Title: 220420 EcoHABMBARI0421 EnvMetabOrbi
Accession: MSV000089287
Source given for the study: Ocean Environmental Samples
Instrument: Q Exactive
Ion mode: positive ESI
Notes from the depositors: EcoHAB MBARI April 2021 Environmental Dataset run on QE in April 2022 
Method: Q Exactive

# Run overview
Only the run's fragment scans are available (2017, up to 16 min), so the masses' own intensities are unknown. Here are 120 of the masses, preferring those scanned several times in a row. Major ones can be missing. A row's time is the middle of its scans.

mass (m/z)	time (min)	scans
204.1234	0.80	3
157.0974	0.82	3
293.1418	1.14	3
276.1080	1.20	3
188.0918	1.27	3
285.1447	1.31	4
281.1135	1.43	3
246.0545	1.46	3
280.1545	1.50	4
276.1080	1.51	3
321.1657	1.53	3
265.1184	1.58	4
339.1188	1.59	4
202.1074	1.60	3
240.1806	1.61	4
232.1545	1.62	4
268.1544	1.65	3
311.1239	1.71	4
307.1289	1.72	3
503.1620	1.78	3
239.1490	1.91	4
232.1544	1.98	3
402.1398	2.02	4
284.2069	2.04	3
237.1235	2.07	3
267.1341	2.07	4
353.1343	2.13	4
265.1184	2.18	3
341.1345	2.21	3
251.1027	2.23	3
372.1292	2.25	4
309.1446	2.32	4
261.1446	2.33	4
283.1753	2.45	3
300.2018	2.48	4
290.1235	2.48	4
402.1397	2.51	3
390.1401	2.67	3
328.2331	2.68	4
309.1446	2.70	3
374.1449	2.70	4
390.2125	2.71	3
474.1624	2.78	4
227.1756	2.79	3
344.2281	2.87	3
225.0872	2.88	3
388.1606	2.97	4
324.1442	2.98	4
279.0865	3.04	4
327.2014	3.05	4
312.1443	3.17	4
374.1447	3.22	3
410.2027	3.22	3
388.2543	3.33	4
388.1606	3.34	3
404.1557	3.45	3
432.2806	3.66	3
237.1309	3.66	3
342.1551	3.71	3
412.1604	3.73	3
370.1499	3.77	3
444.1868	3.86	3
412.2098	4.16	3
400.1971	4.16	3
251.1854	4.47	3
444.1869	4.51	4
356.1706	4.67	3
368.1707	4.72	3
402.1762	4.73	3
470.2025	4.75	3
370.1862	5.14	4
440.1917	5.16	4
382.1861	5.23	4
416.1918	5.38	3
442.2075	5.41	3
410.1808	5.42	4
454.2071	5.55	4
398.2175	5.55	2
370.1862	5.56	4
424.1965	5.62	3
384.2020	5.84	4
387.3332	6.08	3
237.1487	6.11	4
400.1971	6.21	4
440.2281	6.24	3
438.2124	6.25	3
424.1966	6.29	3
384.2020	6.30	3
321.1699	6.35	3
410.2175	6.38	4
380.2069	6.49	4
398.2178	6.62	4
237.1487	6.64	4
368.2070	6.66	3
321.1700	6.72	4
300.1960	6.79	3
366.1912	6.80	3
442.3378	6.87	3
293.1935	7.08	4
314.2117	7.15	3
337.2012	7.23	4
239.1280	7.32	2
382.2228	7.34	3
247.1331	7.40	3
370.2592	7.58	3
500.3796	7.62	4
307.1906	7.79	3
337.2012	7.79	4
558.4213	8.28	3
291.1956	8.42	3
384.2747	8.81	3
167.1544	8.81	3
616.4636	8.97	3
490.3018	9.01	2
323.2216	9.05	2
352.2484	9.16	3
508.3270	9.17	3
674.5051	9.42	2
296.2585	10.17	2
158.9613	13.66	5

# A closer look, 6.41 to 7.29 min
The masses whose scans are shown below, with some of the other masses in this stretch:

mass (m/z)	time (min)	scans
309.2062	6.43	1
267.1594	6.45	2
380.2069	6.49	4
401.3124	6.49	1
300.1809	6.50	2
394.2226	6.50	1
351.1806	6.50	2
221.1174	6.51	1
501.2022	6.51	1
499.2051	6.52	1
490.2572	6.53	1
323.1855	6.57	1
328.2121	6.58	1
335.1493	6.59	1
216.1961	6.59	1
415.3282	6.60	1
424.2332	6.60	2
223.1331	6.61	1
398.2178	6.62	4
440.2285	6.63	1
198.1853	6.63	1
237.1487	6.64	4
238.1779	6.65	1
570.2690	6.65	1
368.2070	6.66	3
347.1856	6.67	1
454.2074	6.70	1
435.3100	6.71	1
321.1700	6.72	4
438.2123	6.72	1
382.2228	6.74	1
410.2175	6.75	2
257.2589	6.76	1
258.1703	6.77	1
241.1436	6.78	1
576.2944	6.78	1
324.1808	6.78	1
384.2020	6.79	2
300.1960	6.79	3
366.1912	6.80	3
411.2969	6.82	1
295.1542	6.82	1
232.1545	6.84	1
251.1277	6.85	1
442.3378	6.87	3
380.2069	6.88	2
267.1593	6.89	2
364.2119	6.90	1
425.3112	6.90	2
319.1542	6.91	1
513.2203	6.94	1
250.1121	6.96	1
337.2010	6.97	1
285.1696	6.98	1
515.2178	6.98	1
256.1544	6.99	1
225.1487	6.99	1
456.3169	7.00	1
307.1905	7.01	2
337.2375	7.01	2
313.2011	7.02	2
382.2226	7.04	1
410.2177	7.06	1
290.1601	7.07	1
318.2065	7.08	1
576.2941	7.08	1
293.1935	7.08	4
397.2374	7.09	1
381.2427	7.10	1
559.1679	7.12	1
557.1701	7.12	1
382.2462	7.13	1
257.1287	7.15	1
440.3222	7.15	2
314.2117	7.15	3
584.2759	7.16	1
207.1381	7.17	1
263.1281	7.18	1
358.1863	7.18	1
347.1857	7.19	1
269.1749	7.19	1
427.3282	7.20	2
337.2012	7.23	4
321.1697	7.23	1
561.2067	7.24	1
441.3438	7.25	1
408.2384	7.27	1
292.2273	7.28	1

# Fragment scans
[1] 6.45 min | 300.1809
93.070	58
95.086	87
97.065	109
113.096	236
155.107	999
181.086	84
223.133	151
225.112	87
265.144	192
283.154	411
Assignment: Ion C15H26NO5+, likely [M+NH4]+ of C15H22O5; structure open. Estimated probability 0.99.
Fragment ions:
- 93.070 C7H9+
- 95.086 C7H11+
- 97.065 C6H9O+
- 113.096 C7H13O+
- 155.107 C9H15O2+
- 181.086 C10H13O3+
- 223.133 C13H19O3+
- 225.112 C12H17O4+
- 265.144 C15H21O4+
- 283.154 C15H23O5+

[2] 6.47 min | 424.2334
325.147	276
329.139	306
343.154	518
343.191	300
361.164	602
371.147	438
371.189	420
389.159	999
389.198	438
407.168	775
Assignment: Ion C22H34NO7+, likely [M+NH4]+ of C22H30O7; structure open. A better scan would help confirm this. Estimated probability 0.86.
Fragment ions:
- 329.139 C19H21O5+
- 343.154 C20H23O5+
- 343.191 C21H27O4+
- 361.164 C20H25O6+

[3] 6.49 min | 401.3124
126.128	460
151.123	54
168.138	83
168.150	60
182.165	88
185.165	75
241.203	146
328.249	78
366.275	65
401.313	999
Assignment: Ion C20H41N4O4+, likely [M+H]+ of C20H40N4O4; structure open. Estimated probability 0.95.
Fragment ions:
- 126.128 C8H16N+
- 151.123 C9H15N2+
- 168.138 C10H18NO+
- 168.150 C9H18N3+
- 182.165 C10H20N3+
- 185.165 C10H21N2O+
- 241.203 C12H25N4O+
- 328.249 C18H34NO4+
- 366.275 C20H36N3O3+
- 401.313 precursor

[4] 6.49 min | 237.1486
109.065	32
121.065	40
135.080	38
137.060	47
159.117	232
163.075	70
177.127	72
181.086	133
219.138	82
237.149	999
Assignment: Composition C14H21O3+; not identified further. Estimated probability 1.00.
Fragment ions:
- 109.065 C7H9O+
- 121.065 C8H9O+
- 135.080 C9H11O+
- 137.060 C8H9O2+
- 159.117 C12H15+
- 163.075 C10H11O2+
- 177.127 C12H17O+
- 181.086 C10H13O3+
- 219.138 C14H19O2+
- 237.149 precursor

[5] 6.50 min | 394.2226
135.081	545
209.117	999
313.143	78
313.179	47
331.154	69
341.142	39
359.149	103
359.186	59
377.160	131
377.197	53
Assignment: Likely Bisphenol A bis(2,3-dihydroxypropyl) ether, CC(C)(c1ccc(OCC(O)CO)cc1)c1ccc(OCC(O)CO)cc1 or a close isomer (C21H28O6, [M+NH4]+). Estimated probability 0.89. Class: Benzene and substituted derivatives.
Ranked candidates for C21H28O6 [M+NH4]+:
- Bisphenol A bis(2,3-dihydroxypropyl) ether, CC(C)(c1ccc(OCC(O)CO)cc1)c1ccc(OCC(O)CO)cc1, p=45%
- other, p=55%
Fragment ions:
- 135.081 C9H11O+
- 209.117 C12H17O3+
- 313.143 C19H21O4+
- 331.154 C19H23O5+
- 359.186 C21H27O5+
- 377.197 C21H29O6+

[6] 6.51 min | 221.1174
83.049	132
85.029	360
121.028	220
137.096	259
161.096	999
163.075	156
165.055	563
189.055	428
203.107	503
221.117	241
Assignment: Composition C13H17O3+; not identified further. Estimated probability 1.00.
Fragment ions:
- 83.049 C5H7O+
- 85.029 C4H5O2+
- 121.028 C7H5O2+
- 137.096 C9H13O+
- 161.096 C11H13O+
- 163.075 C10H11O2+
- 165.055 C9H9O3+
- 203.107 C13H15O2+
- 221.117 precursor

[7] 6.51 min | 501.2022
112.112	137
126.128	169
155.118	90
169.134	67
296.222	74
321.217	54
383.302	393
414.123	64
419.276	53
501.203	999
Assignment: Small ions: 169.134 C9H17N2O+, 155.118 C8H15N2O+, 126.128 C8H16N+, 112.112 C7H14N+.

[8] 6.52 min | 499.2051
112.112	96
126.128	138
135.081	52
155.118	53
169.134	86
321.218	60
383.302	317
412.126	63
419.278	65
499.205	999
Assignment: Small ions: 169.134 C9H17N2O+, 155.118 C8H15N2O+, 135.081 C9H11O+, 126.128 C8H16N+, 112.112 C7H14N+.

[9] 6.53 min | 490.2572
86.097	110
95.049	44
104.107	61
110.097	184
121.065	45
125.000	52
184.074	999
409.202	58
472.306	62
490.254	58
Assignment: Small ions: 110.097 C7H12N+, 104.107 C5H14NO+, 86.097 C5H12N+. Formula candidates: C23H41NO8P+, score 0.13.

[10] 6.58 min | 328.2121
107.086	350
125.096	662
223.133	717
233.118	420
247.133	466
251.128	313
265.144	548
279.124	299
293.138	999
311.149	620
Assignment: Ion C17H30NO5+, likely [M+NH4]+ of C17H26O5; structure open. Estimated probability 0.86.
Fragment ions:
- 107.086 C8H11+
- 125.096 C8H13O+
- 223.133 C13H19O3+
- 233.118 C14H17O3+
- 247.133 C15H19O3+
- 251.128 C14H19O4+
- 265.144 C15H21O4+

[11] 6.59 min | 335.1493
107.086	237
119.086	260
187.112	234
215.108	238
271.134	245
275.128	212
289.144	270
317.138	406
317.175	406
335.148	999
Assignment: Composition C18H23O6+; not identified further. Estimated probability 0.92.
Fragment ions:
- 107.086 C8H11+
- 119.086 C9H11+
- 187.112 C13H15O+
- 275.128 C16H19O4+
- 289.144 C17H21O4+
- 317.138 C18H21O5+
- 335.148 precursor

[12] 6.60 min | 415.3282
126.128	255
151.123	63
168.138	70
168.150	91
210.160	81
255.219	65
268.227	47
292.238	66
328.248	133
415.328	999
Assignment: Formula only (level 4): C21H42N4O4, [M+H]+.
Fragment ions:
- 126.128 C8H16N+
- 151.123 C9H15N2+
- 168.138 C10H18NO+
- 168.150 C9H18N3+
- 210.160 C11H20N3O+
- 255.219 C13H27N4O+
- 268.227 C16H30NO2+
- 328.248 C18H34NO4+
- 415.328 precursor

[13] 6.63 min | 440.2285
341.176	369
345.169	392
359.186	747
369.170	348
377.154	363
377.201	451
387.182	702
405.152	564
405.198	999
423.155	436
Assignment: Ion C22H34NO8+, likely [M+NH4]+ of C22H30O8; structure open. Estimated probability 0.95.
Fragment ions:
- 341.176 C21H25O4+
- 359.186 C21H27O5+
- 369.170 C22H25O5+

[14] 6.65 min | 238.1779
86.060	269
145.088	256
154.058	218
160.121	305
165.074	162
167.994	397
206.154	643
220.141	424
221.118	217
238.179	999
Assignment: Composition C12H25NNaO2+; not identified further. Another ion of the same compound would help confirm this.

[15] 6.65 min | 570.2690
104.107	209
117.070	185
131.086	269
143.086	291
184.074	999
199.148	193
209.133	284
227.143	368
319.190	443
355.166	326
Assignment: Small ions: 143.086 C11H11+, 131.086 C10H11+, 117.070 C9H9+, 104.107 C5H14NO+. Often a marker: 104.107 (choline); isomers are possible. Formula candidates: C31H40NO9+, score 0.33.

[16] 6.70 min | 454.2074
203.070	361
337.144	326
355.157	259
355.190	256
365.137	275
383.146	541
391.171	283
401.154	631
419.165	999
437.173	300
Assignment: Composition C22H32NO9+; not identified further. A better scan would help confirm this. Estimated probability 0.98.
Fragment ions:
- 203.070 C12H11O3+
- 337.144 C21H21O4+

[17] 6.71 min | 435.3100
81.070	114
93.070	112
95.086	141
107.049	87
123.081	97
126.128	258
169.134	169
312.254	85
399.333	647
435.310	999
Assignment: Losses from the precursor: HCl to 399.333. Small ions: 169.134 C9H17N2O+, 126.128 C8H16N+, 123.081 C8H11O+, 107.049 C7H7O+, 95.086 C7H11+, 93.070 C7H9+, 81.070 C6H9+.

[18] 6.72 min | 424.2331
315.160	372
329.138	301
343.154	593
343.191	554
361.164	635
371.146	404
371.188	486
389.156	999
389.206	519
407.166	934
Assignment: Ion C22H34NO7+, likely [M+NH4]+ of C22H30O7; structure open. Estimated probability 0.87.
Fragment ions:
- 315.160 C19H23O4+
- 329.138 C19H21O5+
- 343.154 C20H23O5+
- 343.191 C21H27O4+
- 361.164 C20H25O6+

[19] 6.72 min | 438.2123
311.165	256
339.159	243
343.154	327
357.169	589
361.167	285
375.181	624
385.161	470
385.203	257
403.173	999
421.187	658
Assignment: Ion C22H32NO8+, likely [M+NH4]+ of C22H28O8; structure open. Estimated probability 0.94.
Fragment ions:
- 311.165 C20H23O3+
- 339.159 C21H23O4+
- 343.154 C20H23O5+
- 357.169 C21H25O5+
- 375.181 C21H27O6+
- 421.187 C22H29O8+

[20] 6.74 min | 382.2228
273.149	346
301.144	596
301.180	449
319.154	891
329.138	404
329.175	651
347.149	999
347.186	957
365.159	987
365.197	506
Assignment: Ion C20H32NO6+, likely [M+NH4]+ of C20H28O6; structure open. Estimated probability 0.97.
Fragment ions:
- 273.149 C17H21O3+
- 301.144 C18H21O4+
- 301.180 C19H25O3+
- 319.154 C18H23O5+
- 329.175 C20H25O4+
- 347.186 C20H27O5+
- 365.197 C20H29O6+

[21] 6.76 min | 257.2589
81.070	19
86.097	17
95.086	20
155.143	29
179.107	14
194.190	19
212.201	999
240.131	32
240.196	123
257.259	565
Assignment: Likely N-[3-(dimethylamino)propyl]decanamide, CCCCCCCCCC(=O)NCCCN(C)C (C15H32N2O, [M+H]+). Estimated probability 0.77. Class: Fatty Acyls.
Ranked candidates for C15H32N2O [M+H]+:
- N-[3-(dimethylamino)propyl]decanamide, CCCCCCCCCC(=O)NCCCN(C)C, p=77%
- other, p=23%
Fragment ions:
- 212.201 C13H26NO+
- 257.259 precursor

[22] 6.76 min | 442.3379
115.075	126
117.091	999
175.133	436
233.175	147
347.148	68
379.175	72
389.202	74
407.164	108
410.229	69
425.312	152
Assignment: [M+NH4]+ of C21H44O8; best candidate, uncertain: PPG (7), CC(O)COC(C)COC(C)COC(C)COC(C)COC(C)COC(C)CO. Estimated probability 0.70. Class: Organooxygen compounds.
Ranked candidates for C21H44O8 [M+NH4]+:
- PPG (7), CC(O)COC(C)COC(C)COC(C)COC(C)COC(C)COC(C)CO, p=70%
- CC(O)COCC(C)OCC(C)OCC(C)OCC(C)OCC(C)OCC(C)O, p=4%
- other, p=26%
Fragment ions:
- 115.075 C6H11O2+
- 117.091 C6H13O2+
- 175.133 C9H19O3+
- 233.175 C12H25O4+
- 425.312 C21H45O8+

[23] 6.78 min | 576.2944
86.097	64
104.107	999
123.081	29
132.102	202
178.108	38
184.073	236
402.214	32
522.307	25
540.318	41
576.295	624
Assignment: Small ions: 132.102 C6H14NO2+, 104.107 C5H14NO+, 86.097 C5H12N+. Often a marker: 104.107 (choline); isomers are possible.

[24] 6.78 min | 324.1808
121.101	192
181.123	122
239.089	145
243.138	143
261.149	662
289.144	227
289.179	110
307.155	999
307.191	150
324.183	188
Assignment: Ion C17H26NO5+, likely [M+NH4]+ of C17H22O5; structure open. Estimated probability 0.99.
Ranked candidates for C17H22O5 [M+NH4]+:
- Tenulin, CC1CC2OC(=O)C3(C)C2C(OC3(C)O)C2(C)C(=O)C=CC12, p=24%
- CC1CCC23C4C(=O)OC2(C1)OC1OC(=O)C4C1(C)C3(C)C, p=3%
- other, p=73%
Fragment ions:
- 121.101 C9H13+
- 181.123 C11H17O2+
- 243.138 C16H19O2+
- 261.149 C16H21O3+
- 289.144 C17H21O4+
- 307.155 C17H23O5+
- 324.183 precursor

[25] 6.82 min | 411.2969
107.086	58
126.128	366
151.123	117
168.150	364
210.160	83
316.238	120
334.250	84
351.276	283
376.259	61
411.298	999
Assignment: Ion C21H39N4O4+, likely [M+H]+ of C21H38N4O4; structure open. Estimated probability 0.87.
Fragment ions:
- 107.086 C8H11+
- 126.128 C8H16N+
- 151.123 C9H15N2+
- 168.150 C9H18N3+
- 210.160 C11H20N3O+
- 316.238 C19H30N3O+
- 334.250 C19H32N3O2+
- 351.276 C19H35N4O2+
- 376.259 C21H34N3O3+
- 411.298 precursor

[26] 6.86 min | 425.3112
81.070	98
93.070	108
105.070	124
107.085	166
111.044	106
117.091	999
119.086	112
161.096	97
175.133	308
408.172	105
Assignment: Comes out with scan 22, and the two masses fit one molecule, C21H44O8, as [M+NH4]+ there and [M+H]+ here. Likely PPG (7), CC(O)COC(C)COC(C)COC(C)COC(C)COC(C)COC(C)CO or a close isomer (C21H44O8, [M+H]+). Estimated probability 0.79. Class: Organooxygen compounds.
Ranked candidates for C21H44O8 [M+H]+:
- PPG (7), CC(O)COC(C)COC(C)COC(C)COC(C)COC(C)COC(C)CO, p=32%
- other, p=68%
Fragment ions:
- 81.070 C6H9+
- 93.070 C7H9+
- 105.070 C8H9+
- 107.085 C8H11+
- 111.044 C6H7O2+
- 117.091 C6H13O2+
- 119.086 C9H11+
- 161.096 C11H13O+
- 175.133 C9H19O3+

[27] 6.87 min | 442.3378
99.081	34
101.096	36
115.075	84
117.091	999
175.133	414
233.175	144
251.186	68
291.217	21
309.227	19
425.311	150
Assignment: Appears at about the same time as scan 26, and the two masses fit one molecule, C21H44O8, as [M+H]+ there and [M+NH4]+ here. Likely PPG (7), CC(O)COC(C)COC(C)COC(C)COC(C)COC(C)COC(C)CO (C21H44O8, [M+NH4]+). Estimated probability 0.76. Class: Organooxygen compounds.
Ranked candidates for C21H44O8 [M+NH4]+:
- PPG (7), CC(O)COC(C)COC(C)COC(C)COC(C)COC(C)COC(C)CO, p=76%
- CC(O)COCC(C)OCC(C)OCC(C)OCC(C)OCC(C)OCC(C)O, p=4%
- other, p=20%
Fragment ions:
- 115.075 C6H11O2+
- 117.091 C6H13O2+
- 175.133 C9H19O3+
- 233.175 C12H25O4+
- 251.186 C12H27O5+
- 425.311 C21H45O8+

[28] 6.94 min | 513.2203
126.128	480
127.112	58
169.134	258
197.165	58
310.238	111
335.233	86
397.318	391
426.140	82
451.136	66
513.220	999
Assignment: Small ions: 169.134 C9H17N2O+, 127.112 C8H15O+, 126.128 C8H16N+.

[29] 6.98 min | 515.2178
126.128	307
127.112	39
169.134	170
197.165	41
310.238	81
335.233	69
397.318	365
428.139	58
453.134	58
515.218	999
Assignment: Small ions: 169.134 C9H17N2O+, 127.112 C8H15O+, 126.128 C8H16N+.

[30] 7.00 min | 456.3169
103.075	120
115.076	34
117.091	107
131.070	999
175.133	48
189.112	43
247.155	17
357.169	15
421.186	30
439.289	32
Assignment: Ion C21H46NO9+, likely [M+NH4]+ of C21H42O9; structure open. Estimated probability 0.97. Class: Organooxygen compounds.
Ranked candidates for C21H42O9 [M+NH4]+:
- CC(O)COC(C)COC(C)COC(C)COC(C)COC(C)COC(C)C(=O)O (in silico), p=19%
- CC(O)COC(C)COC(C)COC(C)COC(C)COC(C)COCCC(=O)O, p=8%
- other, p=73%
Fragment ions:
- 103.075 C5H11O2+
- 117.091 C6H13O2+
- 131.070 C6H11O3+
- 175.133 C9H19O3+
- 189.112 C9H17O4+

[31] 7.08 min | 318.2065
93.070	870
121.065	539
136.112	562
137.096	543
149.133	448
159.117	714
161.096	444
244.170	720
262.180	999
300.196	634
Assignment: Composition C19H28NO3+; not identified further. Estimated probability 0.99.
Fragment ions:
- 93.070 C7H9+
- 121.065 C8H9O+
- 136.112 C9H14N+
- 137.096 C9H13O+
- 149.133 C11H17+
- 159.117 C12H15+
- 161.096 C11H13O+
- 244.170 C16H22NO+
- 262.180 C16H24NO2+
- 300.196 C19H26NO2+

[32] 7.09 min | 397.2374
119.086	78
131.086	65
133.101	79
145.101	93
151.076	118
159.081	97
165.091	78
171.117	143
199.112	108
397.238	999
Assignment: Composition C25H33O4+; not identified further. Estimated probability 1.00. Class: Prenol lipids.
Fragment ions:
- 119.086 C9H11+
- 131.086 C10H11+
- 133.101 C10H13+
- 145.101 C11H13+
- 151.076 C9H11O2+
- 159.081 C11H11O+
- 165.091 C10H13O2+
- 171.117 C13H15+
- 199.112 C14H15O+
- 397.238 precursor

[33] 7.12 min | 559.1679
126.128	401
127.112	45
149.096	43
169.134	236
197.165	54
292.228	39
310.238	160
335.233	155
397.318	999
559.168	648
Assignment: Small ions: 169.134 C9H17N2O+, 126.128 C8H16N+.

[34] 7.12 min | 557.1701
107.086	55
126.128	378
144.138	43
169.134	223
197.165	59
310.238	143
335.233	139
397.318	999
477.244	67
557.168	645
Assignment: Small ions: 169.134 C9H17N2O+, 126.128 C8H16N+, 107.086 C8H11+.

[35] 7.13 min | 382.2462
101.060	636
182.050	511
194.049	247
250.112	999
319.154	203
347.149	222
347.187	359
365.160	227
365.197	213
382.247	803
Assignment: Composition C25H33O3+; not identified further. What was isolated is the M+1 isotope of that ion.

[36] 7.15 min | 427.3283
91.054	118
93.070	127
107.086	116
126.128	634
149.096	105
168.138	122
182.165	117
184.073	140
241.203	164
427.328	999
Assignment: Formula candidates: C22H43N4O4+, score 0.50. The first would be C22H42N4O4 as [M+H]+. Assuming C22H43N4O4+: fragments: 241.203 C12H25N4O+, 182.165 C10H20N3+, 168.138 C10H18NO+, 149.096 C10H13O+, 126.128 C8H16N+, 107.086 C8H11+, 93.070 C7H9+, 91.054 C7H7+.

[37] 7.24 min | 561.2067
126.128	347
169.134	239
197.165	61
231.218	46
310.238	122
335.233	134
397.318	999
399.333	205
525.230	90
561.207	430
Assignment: Small ions: 169.134 C9H17N2O+, 126.128 C8H16N+.

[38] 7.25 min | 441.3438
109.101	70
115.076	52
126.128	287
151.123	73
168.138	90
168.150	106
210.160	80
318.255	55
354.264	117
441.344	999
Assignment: Ion C23H45N4O4+, likely [M+H]+ of C23H44N4O4; structure open. Estimated probability 0.75.
Fragment ions:
- 109.101 C8H13+
- 115.076 C6H11O2+
- 126.128 C8H16N+
- 151.123 C9H15N2+
- 168.138 C10H18NO+
- 168.150 C9H18N3+
- 210.160 C11H20N3O+
- 318.255 C21H34O2+•
- 354.264 C20H36NO4+
- 441.344 precursor

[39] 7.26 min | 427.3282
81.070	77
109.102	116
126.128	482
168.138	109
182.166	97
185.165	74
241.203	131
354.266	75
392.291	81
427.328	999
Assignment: Losses from the precursor: H2O + NH3 to 392.291. Formula candidates: C22H43N4O4+, score 0.50. The first would be C22H42N4O4 as [M+H]+. Assuming C22H43N4O4+: fragment formulas: 392.291 C22H38N3O3+, 241.203 C12H25N4O+, 185.165 C10H21N2O+, 182.166 C10H20N3+, 168.138 C10H18NO+, 126.128 C8H16N+, 109.102 C8H13+, 81.070 C6H9+.

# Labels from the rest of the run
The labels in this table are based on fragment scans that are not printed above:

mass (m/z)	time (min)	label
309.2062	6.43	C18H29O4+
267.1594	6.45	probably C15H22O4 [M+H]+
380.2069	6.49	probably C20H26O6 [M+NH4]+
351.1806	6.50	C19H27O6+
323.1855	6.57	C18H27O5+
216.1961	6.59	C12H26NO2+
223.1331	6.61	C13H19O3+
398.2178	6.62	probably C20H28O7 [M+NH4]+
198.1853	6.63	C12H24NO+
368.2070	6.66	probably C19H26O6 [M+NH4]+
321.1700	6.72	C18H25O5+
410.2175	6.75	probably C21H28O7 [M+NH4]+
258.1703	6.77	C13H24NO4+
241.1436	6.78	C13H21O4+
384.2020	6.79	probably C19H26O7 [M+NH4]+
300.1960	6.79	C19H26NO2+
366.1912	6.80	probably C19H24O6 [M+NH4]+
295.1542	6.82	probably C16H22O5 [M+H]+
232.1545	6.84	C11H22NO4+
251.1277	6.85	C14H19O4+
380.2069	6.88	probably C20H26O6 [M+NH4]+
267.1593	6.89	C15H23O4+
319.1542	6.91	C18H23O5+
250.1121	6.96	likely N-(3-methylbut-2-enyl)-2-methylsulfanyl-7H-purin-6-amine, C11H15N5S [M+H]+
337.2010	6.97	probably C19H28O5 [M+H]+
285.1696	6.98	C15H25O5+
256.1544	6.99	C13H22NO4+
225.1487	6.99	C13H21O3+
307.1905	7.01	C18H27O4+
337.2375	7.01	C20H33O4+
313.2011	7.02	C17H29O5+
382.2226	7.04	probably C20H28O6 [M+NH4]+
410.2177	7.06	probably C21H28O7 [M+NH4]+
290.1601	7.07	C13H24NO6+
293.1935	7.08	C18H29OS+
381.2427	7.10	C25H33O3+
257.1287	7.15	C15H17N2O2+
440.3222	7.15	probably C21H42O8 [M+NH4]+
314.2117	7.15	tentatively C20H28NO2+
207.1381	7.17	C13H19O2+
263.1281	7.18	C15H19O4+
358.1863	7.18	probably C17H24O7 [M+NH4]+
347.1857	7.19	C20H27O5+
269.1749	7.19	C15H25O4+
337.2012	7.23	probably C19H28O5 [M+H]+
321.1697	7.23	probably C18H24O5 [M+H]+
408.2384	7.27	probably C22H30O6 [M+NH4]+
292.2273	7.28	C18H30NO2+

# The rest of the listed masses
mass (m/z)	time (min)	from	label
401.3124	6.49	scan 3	probably C20H40N4O4 [M+H]+
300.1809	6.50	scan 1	probably C15H22O5 [M+NH4]+
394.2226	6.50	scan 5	likely Bisphenol A bis(2,3-dihydroxypropyl) ether or an isomer, C21H28O6 [M+NH4]+, usually a lab contaminant
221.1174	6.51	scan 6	C13H17O3+
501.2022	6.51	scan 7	unassigned
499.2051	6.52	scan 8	unassigned
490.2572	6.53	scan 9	unassigned
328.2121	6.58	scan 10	probably C17H26O5 [M+NH4]+
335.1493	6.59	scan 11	C18H23O6+
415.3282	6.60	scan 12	probably C21H42N4O4 [M+H]+
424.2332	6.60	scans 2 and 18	probably C22H30O7 [M+NH4]+
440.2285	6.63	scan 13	probably C22H30O8 [M+NH4]+
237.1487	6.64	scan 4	C14H21O3+
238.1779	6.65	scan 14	probably C12H25NNaO2+
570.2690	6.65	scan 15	unassigned
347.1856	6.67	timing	probably [M+H-H2O]+ of the molecule that gives 382.2228 (C20H28O6)
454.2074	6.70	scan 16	probably C22H32NO9+
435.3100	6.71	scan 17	unassigned
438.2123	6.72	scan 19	probably C22H28O8 [M+NH4]+
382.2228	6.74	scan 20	probably C20H28O6 [M+NH4]+
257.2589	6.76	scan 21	likely N-[3-(dimethylamino)propyl]decanamide, C15H32N2O [M+H]+, usually a lab contaminant
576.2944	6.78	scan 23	unassigned
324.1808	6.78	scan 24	probably C17H22O5 [M+NH4]+
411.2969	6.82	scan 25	probably C21H38N4O4 [M+H]+
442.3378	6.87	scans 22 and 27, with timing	probably [M+NH4]+ of the molecule that gives 425.3112 (likely PPG (7) or an isomer), usually a lab contaminant
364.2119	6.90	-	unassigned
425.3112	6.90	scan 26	likely PPG (7) or an isomer, C21H44O8 [M+H]+, usually a lab contaminant
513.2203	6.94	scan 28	unassigned
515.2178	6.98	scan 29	unassigned
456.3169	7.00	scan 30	probably C21H42O9 [M+NH4]+
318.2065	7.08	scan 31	C19H28NO3+
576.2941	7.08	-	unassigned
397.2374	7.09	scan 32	C25H33O4+
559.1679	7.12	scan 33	unassigned
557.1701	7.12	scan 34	unassigned
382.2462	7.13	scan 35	perhaps an isotope peak of C25H33O3+
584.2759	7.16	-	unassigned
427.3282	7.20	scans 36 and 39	unassigned
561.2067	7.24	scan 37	unassigned
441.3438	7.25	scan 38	probably C23H44N4O4 [M+H]+

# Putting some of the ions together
- At 6.74 min, 2 masses probably come from one molecule, C20H28O6: 382.2228 [M+NH4]+ and 347.1856 [M+H-H2O]+.
- At 6.90 min, 2 masses probably come from one molecule, likely PPG (7) or an isomer (C21H44O8), usually a lab contaminant: 425.3112 [M+H]+ and 442.3378 [M+NH4]+.